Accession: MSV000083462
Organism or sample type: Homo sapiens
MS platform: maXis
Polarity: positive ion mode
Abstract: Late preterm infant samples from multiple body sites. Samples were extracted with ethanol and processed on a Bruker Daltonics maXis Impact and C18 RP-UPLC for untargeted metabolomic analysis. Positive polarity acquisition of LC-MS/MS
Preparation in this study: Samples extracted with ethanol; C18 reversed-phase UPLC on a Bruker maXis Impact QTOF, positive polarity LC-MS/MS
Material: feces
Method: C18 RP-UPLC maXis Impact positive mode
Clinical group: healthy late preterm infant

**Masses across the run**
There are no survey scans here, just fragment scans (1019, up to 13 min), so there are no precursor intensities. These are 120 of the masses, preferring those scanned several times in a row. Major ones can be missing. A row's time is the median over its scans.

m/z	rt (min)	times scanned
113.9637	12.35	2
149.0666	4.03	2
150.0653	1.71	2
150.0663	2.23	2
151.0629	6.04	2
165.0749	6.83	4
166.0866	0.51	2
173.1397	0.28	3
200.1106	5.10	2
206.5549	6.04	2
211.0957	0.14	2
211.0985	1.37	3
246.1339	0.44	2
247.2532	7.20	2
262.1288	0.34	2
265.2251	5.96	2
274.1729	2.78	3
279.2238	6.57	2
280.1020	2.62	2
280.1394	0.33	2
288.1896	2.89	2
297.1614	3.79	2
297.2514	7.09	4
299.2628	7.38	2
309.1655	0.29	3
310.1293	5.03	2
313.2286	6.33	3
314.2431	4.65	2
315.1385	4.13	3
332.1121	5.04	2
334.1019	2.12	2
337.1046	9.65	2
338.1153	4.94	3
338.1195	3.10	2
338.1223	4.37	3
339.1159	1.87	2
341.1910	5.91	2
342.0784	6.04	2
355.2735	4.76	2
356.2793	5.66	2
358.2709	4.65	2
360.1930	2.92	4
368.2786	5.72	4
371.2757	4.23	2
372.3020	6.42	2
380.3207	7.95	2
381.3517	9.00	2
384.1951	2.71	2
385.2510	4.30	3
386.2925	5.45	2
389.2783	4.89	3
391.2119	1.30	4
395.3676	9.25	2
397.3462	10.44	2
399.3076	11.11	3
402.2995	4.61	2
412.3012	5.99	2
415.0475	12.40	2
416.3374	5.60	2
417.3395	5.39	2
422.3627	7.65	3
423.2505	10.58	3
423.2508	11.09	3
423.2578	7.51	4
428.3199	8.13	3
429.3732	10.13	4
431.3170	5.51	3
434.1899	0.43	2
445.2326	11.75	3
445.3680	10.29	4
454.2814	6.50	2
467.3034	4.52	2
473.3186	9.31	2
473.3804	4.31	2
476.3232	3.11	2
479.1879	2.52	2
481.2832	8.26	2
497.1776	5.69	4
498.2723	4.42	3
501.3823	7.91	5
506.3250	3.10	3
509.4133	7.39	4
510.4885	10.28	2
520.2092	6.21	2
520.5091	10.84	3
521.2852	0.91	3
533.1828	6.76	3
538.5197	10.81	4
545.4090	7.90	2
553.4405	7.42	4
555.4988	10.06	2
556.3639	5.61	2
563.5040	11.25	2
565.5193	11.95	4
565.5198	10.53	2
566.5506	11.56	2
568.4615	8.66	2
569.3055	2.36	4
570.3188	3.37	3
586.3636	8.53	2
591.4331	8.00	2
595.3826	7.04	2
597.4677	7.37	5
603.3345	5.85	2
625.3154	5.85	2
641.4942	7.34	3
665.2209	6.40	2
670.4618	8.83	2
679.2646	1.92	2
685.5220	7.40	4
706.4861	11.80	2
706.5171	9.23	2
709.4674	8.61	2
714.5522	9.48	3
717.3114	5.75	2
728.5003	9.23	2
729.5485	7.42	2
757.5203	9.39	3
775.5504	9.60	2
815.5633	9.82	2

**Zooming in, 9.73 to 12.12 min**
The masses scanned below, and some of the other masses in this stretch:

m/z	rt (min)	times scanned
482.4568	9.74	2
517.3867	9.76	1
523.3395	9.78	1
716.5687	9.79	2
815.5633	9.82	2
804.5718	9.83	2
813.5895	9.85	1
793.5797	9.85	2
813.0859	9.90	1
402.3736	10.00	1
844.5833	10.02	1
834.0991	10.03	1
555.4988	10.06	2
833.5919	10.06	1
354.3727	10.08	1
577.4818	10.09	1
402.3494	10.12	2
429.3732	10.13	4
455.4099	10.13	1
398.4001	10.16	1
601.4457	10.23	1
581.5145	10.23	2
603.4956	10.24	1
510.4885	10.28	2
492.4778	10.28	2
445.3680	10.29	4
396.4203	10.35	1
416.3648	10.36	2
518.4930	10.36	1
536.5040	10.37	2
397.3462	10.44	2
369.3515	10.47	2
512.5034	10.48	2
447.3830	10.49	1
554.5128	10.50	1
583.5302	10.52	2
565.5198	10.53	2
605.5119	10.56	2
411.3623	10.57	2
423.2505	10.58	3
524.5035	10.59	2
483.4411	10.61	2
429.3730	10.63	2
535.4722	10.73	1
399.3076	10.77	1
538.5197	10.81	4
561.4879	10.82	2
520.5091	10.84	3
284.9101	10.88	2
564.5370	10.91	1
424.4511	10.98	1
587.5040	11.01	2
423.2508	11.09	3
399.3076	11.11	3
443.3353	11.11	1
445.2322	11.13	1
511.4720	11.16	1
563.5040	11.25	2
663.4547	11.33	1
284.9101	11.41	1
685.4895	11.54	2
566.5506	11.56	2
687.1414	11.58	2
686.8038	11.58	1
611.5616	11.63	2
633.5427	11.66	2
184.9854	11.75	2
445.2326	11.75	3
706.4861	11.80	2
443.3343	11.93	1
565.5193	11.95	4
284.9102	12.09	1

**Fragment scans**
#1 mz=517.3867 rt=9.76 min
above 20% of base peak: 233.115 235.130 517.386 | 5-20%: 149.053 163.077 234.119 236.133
Ion C30H54NaO5+, likely [M+Na]+ of C30H54O5; structure open. Estimated probability 0.86.
Peak formulas, by exact mass:
  517.386 = C30H54NaO5+ (precursor)
  235.130 = C12H20NaO3+
  163.077 = C10H11O2+

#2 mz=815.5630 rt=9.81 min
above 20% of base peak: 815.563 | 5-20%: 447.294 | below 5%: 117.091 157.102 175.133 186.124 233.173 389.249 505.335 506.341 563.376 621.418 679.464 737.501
Tentative composition C46H81NaO8P+. Another ion of the same compound would help confirm this. Estimated probability 0.54.
Peak formulas, by exact mass:
  815.563 = C46H81NaO8P+ (precursor)
  233.173 = C12H25O4+
  175.133 = C9H19O3+
  157.102 = C12H13+
  117.091 = C6H13O2+

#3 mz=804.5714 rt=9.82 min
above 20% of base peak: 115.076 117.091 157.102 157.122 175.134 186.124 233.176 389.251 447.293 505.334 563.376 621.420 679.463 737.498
By mass alone: 157.102 C12H13+. No formula scored well. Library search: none.

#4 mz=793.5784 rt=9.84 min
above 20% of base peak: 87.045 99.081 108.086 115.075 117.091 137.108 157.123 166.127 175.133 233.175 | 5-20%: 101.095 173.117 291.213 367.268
Tentative composition C46H82O8P+. Another ion of the same compound would help confirm this. Estimated probability 0.55.
Peak formulas, by exact mass:
  291.213 = C22H27+
  233.175 = C12H25O4+
  175.133 = C9H19O3+
  173.117 = C9H17O3+
  157.123 = C9H17O2+
  117.091 = C6H13O2+
  115.075 = C6H11O2+
  101.095 = C6H13O+
  99.081 = C6H11O+
  87.045 = C4H7O2+

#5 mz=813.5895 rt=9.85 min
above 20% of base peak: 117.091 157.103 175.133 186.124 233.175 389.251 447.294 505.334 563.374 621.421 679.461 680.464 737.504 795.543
No formula scored well. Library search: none.

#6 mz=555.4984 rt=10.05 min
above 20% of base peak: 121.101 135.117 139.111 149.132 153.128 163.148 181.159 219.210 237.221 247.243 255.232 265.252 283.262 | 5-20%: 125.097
Tentative composition C34H67O5+. Estimated probability 0.59.
Peak formulas, by exact mass:
  283.262 = C18H35O2+
  265.252 = C18H33O+
  255.232 = C16H31O2+
  247.243 = C18H31+
  237.221 = C16H29O+
  219.210 = C16H27+
  181.159 = C12H21O+
  163.148 = C12H19+
  153.128 = C10H17O+
  149.132 = C11H17+
  139.111 = C9H15O+
  135.117 = C10H15+
  125.097 = C8H13O+
  121.101 = C9H13+

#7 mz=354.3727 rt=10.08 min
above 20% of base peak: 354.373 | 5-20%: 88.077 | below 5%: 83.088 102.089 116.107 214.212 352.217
Ion C23H48NO+, likely [M+H]+ of C23H47NO; structure open. This scan alone may not settle the call. Estimated probability 0.90.
Peak formulas, by exact mass:
  354.373 = C23H48NO+ (precursor)
  116.107 = C6H14NO+
  88.077 = C4H10NO+
Ranked candidates for C23H47NO [M+H]+:
  0.10 N,N-dimethylhenicosanamide, CCCCCCCCCCCCCCCCCCCCC(=O)N(C)C
  0.03 N-methyldocosanamide, CCCCCCCCCCCCCCCCCCCCCC(=O)NC
  0.87 none of these

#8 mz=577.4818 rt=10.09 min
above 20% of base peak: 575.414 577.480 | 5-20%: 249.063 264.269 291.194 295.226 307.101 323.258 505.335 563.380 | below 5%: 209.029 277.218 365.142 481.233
Composition C34H66NaO5+; not identified further. Another ion of the same compound would help confirm this.

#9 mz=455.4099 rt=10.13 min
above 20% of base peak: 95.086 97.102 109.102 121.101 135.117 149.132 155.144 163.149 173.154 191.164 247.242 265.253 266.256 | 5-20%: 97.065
Ion C28H55O4+, likely [M+H]+ of C28H54O4; structure open. Estimated probability 0.99. Class: Fatty Acyls.
Peak formulas, by exact mass:
  265.253 = C18H33O+
  247.242 = C18H31+
  191.164 = C10H23O3+
  173.154 = C10H21O2+
  163.149 = C12H19+
  155.144 = C10H19O+
  149.132 = C11H17+
  135.117 = C10H15+
  121.101 = C9H13+
  109.102 = C8H13+
  97.102 = C7H13+
  97.065 = C6H9O+
  95.086 = C7H11+

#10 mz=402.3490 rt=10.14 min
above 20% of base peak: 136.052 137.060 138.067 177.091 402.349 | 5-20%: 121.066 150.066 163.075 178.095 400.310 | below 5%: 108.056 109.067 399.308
Ranked ion formulas (unconfirmed): C25H44N3O+ 0.24. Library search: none.

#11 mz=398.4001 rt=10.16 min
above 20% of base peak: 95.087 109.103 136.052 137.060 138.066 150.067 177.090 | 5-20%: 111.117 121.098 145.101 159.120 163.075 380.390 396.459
Tentative composition C25H52NO2+. This scan alone may not settle the call.

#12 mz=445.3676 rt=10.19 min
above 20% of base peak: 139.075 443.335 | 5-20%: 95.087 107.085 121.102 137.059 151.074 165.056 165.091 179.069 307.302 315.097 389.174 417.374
Ion C29H49O3+, likely [M+H]+ of C29H48O3; structure open. This scan alone may not settle the call. Estimated probability 0.70.
Peak formulas, by exact mass:
  417.374 = C28H49O2+ (CO lost)
  307.302 = C21H39O+
  179.069 = C10H11O3+
  165.091 = C10H13O2+
  165.056 = C9H9O3+
  151.074 = C9H11O2+
  139.075 = C8H11O2+
  137.059 = C8H9O2+
  121.102 = C9H13+
  107.085 = C8H11+
  95.087 = C7H11+
Ranked candidates for C29H48O3 [M+H]+:
  0.06 Cc1c(C)c2c(c(C)c1O)CCC(C)(CCCC(C)CCCC(C)CCCC(C)C=O)O2 (in silico)
  0.03 Cc1c(C)c2c(c(C)c1O)CC(=O)C(C)(CCCC(C)CCCC(C)CCCC(C)C)O2
  0.03 Cc1c(C)c2c(c(C)c1O)CCC(C)(CCCC(C)CCCC(C)CCCC1(C)CO1)O2 (in silico)
  0.88 none of these

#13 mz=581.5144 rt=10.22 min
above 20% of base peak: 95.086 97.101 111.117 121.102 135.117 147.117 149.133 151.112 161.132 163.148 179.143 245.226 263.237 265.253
Ion C36H69O5+, likely [M+H]+ of C36H68O5; structure open. Estimated probability 0.72.
Peak formulas, by exact mass:
  265.253 = C18H33O+
  263.237 = C18H31O+
  245.226 = C18H29+
  179.143 = C12H19O+
  163.148 = C12H19+
  161.132 = C12H17+
  151.112 = C10H15O+
  149.133 = C11H17+
  147.117 = C11H15+
  135.117 = C10H15+
  121.102 = C9H13+
  111.117 = C8H15+
  97.101 = C7H13+
  95.086 = C7H11+
Ranked candidates for C36H68O5 [M+H]+:
  0.16 12-(12-hydroxyoctadecanoyloxy)octadec-9-enoic acid, CCCCCCC(O)CCCCCCCCCCC(=O)OC(CC=CCCCCCCCC(=O)O)CCCCCC
  0.07 [(Z,12R)-12-hydroxyoctadec-9-enoyl] 12-hydroxyoctadecanoate, CCCCCCC(O)CC=CCCCCCCCC(=O)OC(=O)CCCCCCCCCCC(O)CCCCCC
  0.77 none of these

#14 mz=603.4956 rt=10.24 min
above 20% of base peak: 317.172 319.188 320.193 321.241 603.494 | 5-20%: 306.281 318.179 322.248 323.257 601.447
Appears at about the same time as scan 13, and the two masses fit one molecule, C36H68O5, as [M+H]+ there and [M+Na]+ here. The ion is then C36H68NaO5+.

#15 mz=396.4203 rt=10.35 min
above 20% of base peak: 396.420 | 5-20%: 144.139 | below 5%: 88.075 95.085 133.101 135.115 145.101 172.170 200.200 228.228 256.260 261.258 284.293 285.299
Tentative composition C26H54NO+. Estimated probability 0.73.
Peak formulas, by exact mass:
  396.420 = C26H54NO+ (precursor)
  284.293 = C18H38NO+
  200.200 = C12H26NO+
  172.170 = C10H22NO+
  144.139 = C8H18NO+
  135.115 = C10H15+
  95.085 = C7H11+
  88.075 = C4H10NO+
Ranked candidates for C26H53NO [M+H]+:
  0.06 16-methyl-N-octylheptadecanamide, CCCCCCCCNC(=O)CCCCCCCCCCCCCCC(C)C
  0.06 N-octadecyloctanamide, CCCCCCCCCCCCCCCCCCNC(=O)CCCCCCC
  0.88 none of these

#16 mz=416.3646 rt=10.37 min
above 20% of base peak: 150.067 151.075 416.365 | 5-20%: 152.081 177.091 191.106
Ranked ion formulas (unconfirmed): C26H46N3O+ 0.54. If right, neutral C26H45N3O, [M+H]+. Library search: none.

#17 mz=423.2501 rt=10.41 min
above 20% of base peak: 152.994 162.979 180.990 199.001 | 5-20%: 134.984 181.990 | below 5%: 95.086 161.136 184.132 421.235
Tentatively dibutyl 2-dibutoxyphosphorylbutanedioate, CCCCOC(=O)CC(C(=O)OCCCC)P(=O)(OCCCC)OCCCC (C20H39O7P, [M+H]+). Estimated probability 0.63. Class: Organic phosphonic acids and derivatives.
Peak formulas, by exact mass:
  180.990 = C4H6O6P+
  162.979 = C4H4O5P+
  152.994 = C3H6O5P+
  134.984 = C3H4O4P+
  95.086 = C7H11+
Ranked candidates for C20H39O7P [M+H]+:
  0.63 dibutyl 2-dibutoxyphosphorylbutanedioate, CCCCOC(=O)CC(C(=O)OCCCC)P(=O)(OCCCC)OCCCC
  0.37 none of these

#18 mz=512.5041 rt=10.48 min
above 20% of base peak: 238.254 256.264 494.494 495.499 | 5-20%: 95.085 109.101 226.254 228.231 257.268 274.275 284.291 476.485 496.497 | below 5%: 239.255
Ion C32H66NO3+, likely [M+H]+ of C32H65NO3; structure open. Estimated probability 1.00.
Peak formulas, by exact mass:
  494.494 = C32H64NO2+ (H2O lost)
  476.485 = C32H62NO+ (2 H2O lost)
  274.275 = C16H36NO2+
  256.264 = C16H34NO+
  238.254 = C16H32N+
  228.231 = C14H30NO+
  226.254 = C15H32N+
  109.101 = C8H13+
  95.085 = C7H11+

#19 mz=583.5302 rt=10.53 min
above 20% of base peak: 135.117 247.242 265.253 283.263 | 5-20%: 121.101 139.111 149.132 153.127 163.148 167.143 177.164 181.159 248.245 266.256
Ion C36H71O5+, likely [M+H]+ of C36H70O5; structure open. Estimated probability 0.92.
Peak formulas, by exact mass:
  283.263 = C18H35O2+
  265.253 = C18H33O+
  247.242 = C18H31+
  181.159 = C12H21O+
  177.164 = C13H21+
  167.143 = C11H19O+
  163.148 = C12H19+
  153.127 = C10H17O+
  149.132 = C11H17+
  139.111 = C9H15O+
  135.117 = C10H15+
  121.101 = C9H13+
Ranked candidates for C36H70O5 [M+H]+:
  0.16 12-(12-hydroxyoctadecanoyloxy)octadecanoic acid, CCCCCCC(O)CCCCCCCCCCC(=O)OC(CCCCCC)CCCCCCCCCCC(=O)O
  0.05 12-(7-hydroxyoctadecanoyloxy)octadecanoic acid, CCCCCCCCCCCC(O)CCCCCC(=O)OC(CCCCCC)CCCCCCCCCCC(=O)O
  0.03 8-hydroxyoctadecanoyl 8-hydroxyoctadecanoate, CCCCCCCCCCC(O)CCCCCCC(=O)OC(=O)CCCCCCC(O)CCCCCCCCCC
  0.76 none of these

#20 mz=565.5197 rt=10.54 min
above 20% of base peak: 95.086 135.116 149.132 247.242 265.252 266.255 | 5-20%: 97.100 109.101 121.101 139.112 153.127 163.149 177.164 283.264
Comes out with scan 19, and the two masses fit one molecule, C36H70O5, as [M+H]+ there and [M+H-H2O]+ here. The ion is then C36H69O4+.
Peak formulas, by exact mass:
  283.264 = C18H35O2+
  265.252 = C18H33O+
  247.242 = C18H31+
  177.164 = C13H21+
  163.149 = C12H19+
  153.127 = C10H17O+
  149.132 = C11H17+
  139.112 = C9H15O+
  135.116 = C10H15+
  121.101 = C9H13+
  109.101 = C8H13+
  97.100 = C7H13+
  95.086 = C7H11+

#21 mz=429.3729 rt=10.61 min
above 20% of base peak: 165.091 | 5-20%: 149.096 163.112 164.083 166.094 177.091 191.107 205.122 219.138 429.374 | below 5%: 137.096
Ion C29H49O2+, likely [M+H]+ of C29H48O2; structure open. Estimated probability 0.74.
Peak formulas, by exact mass:
  429.374 = C29H49O2+ (precursor)
  219.138 = C14H19O2+
  205.122 = C13H17O2+
  191.107 = C12H15O2+
  177.091 = C11H13O2+
  165.091 = C10H13O2+
  163.112 = C11H15O+
  149.096 = C10H13O+
  137.096 = C9H13O+

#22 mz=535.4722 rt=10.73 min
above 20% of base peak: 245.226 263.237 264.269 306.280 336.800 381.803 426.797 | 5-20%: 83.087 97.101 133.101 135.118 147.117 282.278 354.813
Composition C34H63O4+; not identified further. This scan alone may not settle the call. Some main peaks are unassigned, so the spectrum may be mixed.

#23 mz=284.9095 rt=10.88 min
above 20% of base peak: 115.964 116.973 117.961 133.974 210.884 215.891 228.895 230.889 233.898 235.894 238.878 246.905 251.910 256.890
Likely inorganic or metal-containing ion. Estimated probability 0.80.

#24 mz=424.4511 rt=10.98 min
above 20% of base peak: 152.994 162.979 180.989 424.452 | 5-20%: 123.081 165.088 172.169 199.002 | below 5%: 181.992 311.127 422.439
Tentative composition C28H58NO+. This scan alone may not settle the call. Some main peaks are unassigned, so the spectrum may be mixed.

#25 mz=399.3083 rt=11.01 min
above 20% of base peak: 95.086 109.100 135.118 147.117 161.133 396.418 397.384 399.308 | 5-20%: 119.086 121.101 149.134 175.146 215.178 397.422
By mass alone: 161.133 C12H17+, 149.134 C11H17+, 135.118 C10H15+, 119.086 C9H11+, 95.086 C7H11+. No formula scored well. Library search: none.

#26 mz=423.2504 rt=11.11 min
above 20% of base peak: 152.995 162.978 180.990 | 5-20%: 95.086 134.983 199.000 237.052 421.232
Tentatively dibutyl 2-dibutoxyphosphorylbutanedioate, CCCCOC(=O)CC(C(=O)OCCCC)P(=O)(OCCCC)OCCCC (C20H39O7P, [M+H]+). Estimated probability 0.63.
Peak formulas, by exact mass:
  237.052 = C8H14O6P+
  199.000 = C4H8O7P+
  180.990 = C4H6O6P+
  162.978 = C4H4O5P+
  152.995 = C3H6O5P+
  134.983 = C3H4O4P+
  95.086 = C7H11+
Ranked candidates for C20H39O7P [M+H]+:
  0.63 dibutyl 2-dibutoxyphosphorylbutanedioate, CCCCOC(=O)CC(C(=O)OCCCC)P(=O)(OCCCC)OCCCC
  0.37 none of these

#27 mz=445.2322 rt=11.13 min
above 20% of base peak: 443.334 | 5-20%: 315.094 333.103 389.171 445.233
Appears at about the same time as scan 26, and together they fit one molecule, C20H39O7P, as [M+H]+ there and [M+Na]+ here. The ion is then C20H39NaO7P+.

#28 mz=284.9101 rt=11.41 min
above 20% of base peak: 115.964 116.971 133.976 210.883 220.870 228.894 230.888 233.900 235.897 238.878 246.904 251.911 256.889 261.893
Likely inorganic or metal-containing ion. Estimated probability 0.80.

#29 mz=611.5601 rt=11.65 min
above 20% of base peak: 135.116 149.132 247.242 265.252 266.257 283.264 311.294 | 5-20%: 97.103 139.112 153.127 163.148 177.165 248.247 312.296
Tentative composition C38H75O5+. Estimated probability 0.58.
Peak formulas, by exact mass:
  311.294 = C20H39O2+
  283.264 = C18H35O2+
  265.252 = C18H33O+
  247.242 = C18H31+
  177.165 = C13H21+
  163.148 = C12H19+
  153.127 = C10H17O+
  149.132 = C11H17+
  139.112 = C9H15O+
  135.116 = C10H15+
  97.103 = C7H13+

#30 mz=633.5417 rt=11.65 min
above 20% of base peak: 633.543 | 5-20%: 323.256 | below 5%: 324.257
Tentative composition C40H73O5+. This scan alone may not settle the call. Estimated probability 0.74.
Peak formulas, by exact mass:
  633.543 = C40H73O5+ (precursor)
  323.256 = C20H35O3+

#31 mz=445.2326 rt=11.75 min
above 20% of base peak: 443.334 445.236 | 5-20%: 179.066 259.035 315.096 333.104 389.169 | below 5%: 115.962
Tentative composition C20H39NaO7P+. Some main peaks are unassigned, so the spectrum may be mixed.

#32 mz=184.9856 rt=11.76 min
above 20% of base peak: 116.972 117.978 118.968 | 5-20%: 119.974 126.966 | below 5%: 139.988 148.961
Likely inorganic or metal-containing ion. Estimated probability 0.80.

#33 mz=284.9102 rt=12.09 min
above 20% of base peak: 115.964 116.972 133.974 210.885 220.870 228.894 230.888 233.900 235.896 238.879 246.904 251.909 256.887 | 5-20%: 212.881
Likely inorganic or metal-containing ion. Estimated probability 0.80.

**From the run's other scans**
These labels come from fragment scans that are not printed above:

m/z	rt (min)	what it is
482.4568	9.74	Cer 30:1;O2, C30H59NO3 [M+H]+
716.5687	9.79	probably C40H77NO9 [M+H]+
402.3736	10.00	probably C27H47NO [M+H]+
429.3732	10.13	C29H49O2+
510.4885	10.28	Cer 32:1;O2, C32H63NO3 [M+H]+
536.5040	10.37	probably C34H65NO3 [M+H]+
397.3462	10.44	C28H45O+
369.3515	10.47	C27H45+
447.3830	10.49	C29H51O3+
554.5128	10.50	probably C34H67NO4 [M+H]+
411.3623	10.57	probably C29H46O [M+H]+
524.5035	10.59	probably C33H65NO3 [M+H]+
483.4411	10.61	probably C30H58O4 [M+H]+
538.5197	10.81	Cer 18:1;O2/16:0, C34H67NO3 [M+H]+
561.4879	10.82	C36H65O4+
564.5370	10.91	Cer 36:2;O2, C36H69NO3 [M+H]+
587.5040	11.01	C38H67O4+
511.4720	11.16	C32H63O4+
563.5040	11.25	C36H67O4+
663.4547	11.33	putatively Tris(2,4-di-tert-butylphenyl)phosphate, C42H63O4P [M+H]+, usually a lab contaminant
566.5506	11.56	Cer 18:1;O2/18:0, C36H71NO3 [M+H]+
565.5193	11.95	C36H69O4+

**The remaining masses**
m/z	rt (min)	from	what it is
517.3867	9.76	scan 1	probably C30H54O5 [M+Na]+
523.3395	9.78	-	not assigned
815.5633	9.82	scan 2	tentatively C46H81NaO8P+
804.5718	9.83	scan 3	not assigned
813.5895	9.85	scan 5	not assigned
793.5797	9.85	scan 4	tentatively C46H82O8P+
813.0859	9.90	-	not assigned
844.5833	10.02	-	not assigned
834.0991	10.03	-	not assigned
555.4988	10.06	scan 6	tentatively C34H67O5+
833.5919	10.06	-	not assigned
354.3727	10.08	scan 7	probably C23H47NO [M+H]+
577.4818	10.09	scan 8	probably C34H66NaO5+
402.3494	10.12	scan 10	not assigned
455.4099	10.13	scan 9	probably C28H54O4 [M+H]+
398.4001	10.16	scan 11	tentatively C25H52NO2+
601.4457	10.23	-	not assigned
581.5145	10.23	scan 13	probably C36H68O5 [M+H]+
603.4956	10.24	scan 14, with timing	probably [M+Na]+ of the molecule that gives 581.5145 (C36H68O5)
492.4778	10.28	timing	probably [M+H-H2O]+ of the molecule that gives 510.4885 (Cer 32:1;O2)
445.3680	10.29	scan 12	probably C29H48O3 [M+H]+
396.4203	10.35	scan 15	tentatively C26H54NO+
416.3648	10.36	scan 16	not assigned
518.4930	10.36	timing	probably [M+H-H2O]+ of the molecule that gives 536.5040 (C34H65NO3)
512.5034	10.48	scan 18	probably C32H65NO3 [M+H]+
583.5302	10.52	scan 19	probably C36H70O5 [M+H]+
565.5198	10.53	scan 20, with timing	probably [M+H-H2O]+ of the molecule that gives 583.5302 (C36H70O5)
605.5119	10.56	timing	probably [M+Na]+ of the molecule that gives 583.5302 (C36H70O5)
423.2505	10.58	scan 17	tentatively dibutyl 2-dibutoxyphosphorylbutanedioate, C20H39O7P [M+H]+, usually a lab contaminant
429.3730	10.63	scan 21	probably C29H48O2 [M+H]+
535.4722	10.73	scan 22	probably C34H63O4+ (the spectrum may be mixed)
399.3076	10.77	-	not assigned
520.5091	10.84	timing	probably [M+H-H2O]+ of the molecule that gives 538.5197 (Cer 18:1;O2/16:0)
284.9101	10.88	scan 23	probably an inorganic or metal-containing ion
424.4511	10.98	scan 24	tentatively C28H58NO+ (the spectrum may be mixed)
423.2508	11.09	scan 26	tentatively dibutyl 2-dibutoxyphosphorylbutanedioate, C20H39O7P [M+H]+, usually a lab contaminant
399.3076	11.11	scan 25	not assigned
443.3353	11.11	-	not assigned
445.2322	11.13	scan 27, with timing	probably [M+Na]+ of the molecule that gives 423.2508 (tentatively dibutyl 2-dibutoxyphosphorylbutanedioate), usually a lab contaminant
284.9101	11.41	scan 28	probably an inorganic or metal-containing ion
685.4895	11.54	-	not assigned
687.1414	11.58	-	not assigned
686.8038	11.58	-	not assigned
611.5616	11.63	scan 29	tentatively C38H75O5+
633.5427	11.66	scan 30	tentatively C40H73O5+
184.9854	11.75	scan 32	probably an inorganic or metal-containing ion
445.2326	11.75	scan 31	tentatively C20H39NaO7P+ (the spectrum may be mixed)
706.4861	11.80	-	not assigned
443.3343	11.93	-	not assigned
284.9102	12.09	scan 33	probably an inorganic or metal-containing ion

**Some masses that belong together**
- At 10.23 min, 2 masses probably come from one molecule, C36H68O5: 581.5145 [M+H]+ and 603.4956 [M+Na]+.
- At 10.28 min, 2 masses probably come from one molecule, Cer 32:1;O2 (C32H63NO3): 510.4885 [M+H]+ and 492.4778 [M+H-H2O]+.
- At 10.37 min, 2 masses probably come from one molecule, C34H65NO3: 536.5040 [M+H]+ and 518.4930 [M+H-H2O]+.
- At 10.52 min, 3 masses probably come from one molecule, C36H70O5: 583.5302 [M+H]+, 605.5119 [M+Na]+ and 565.5198 [M+H-H2O]+.
- At 10.81 min, 2 masses probably come from one molecule, Cer 18:1;O2/16:0 (C34H67NO3): 538.5197 [M+H]+ and 520.5091 [M+H-H2O]+.
- At 11.09 min, 2 masses probably come from one molecule, tentatively dibutyl 2-dibutoxyphosphorylbutanedioate (C20H39O7P), usually a lab contaminant: 423.2508 [M+H]+ and 445.2322 [M+Na]+.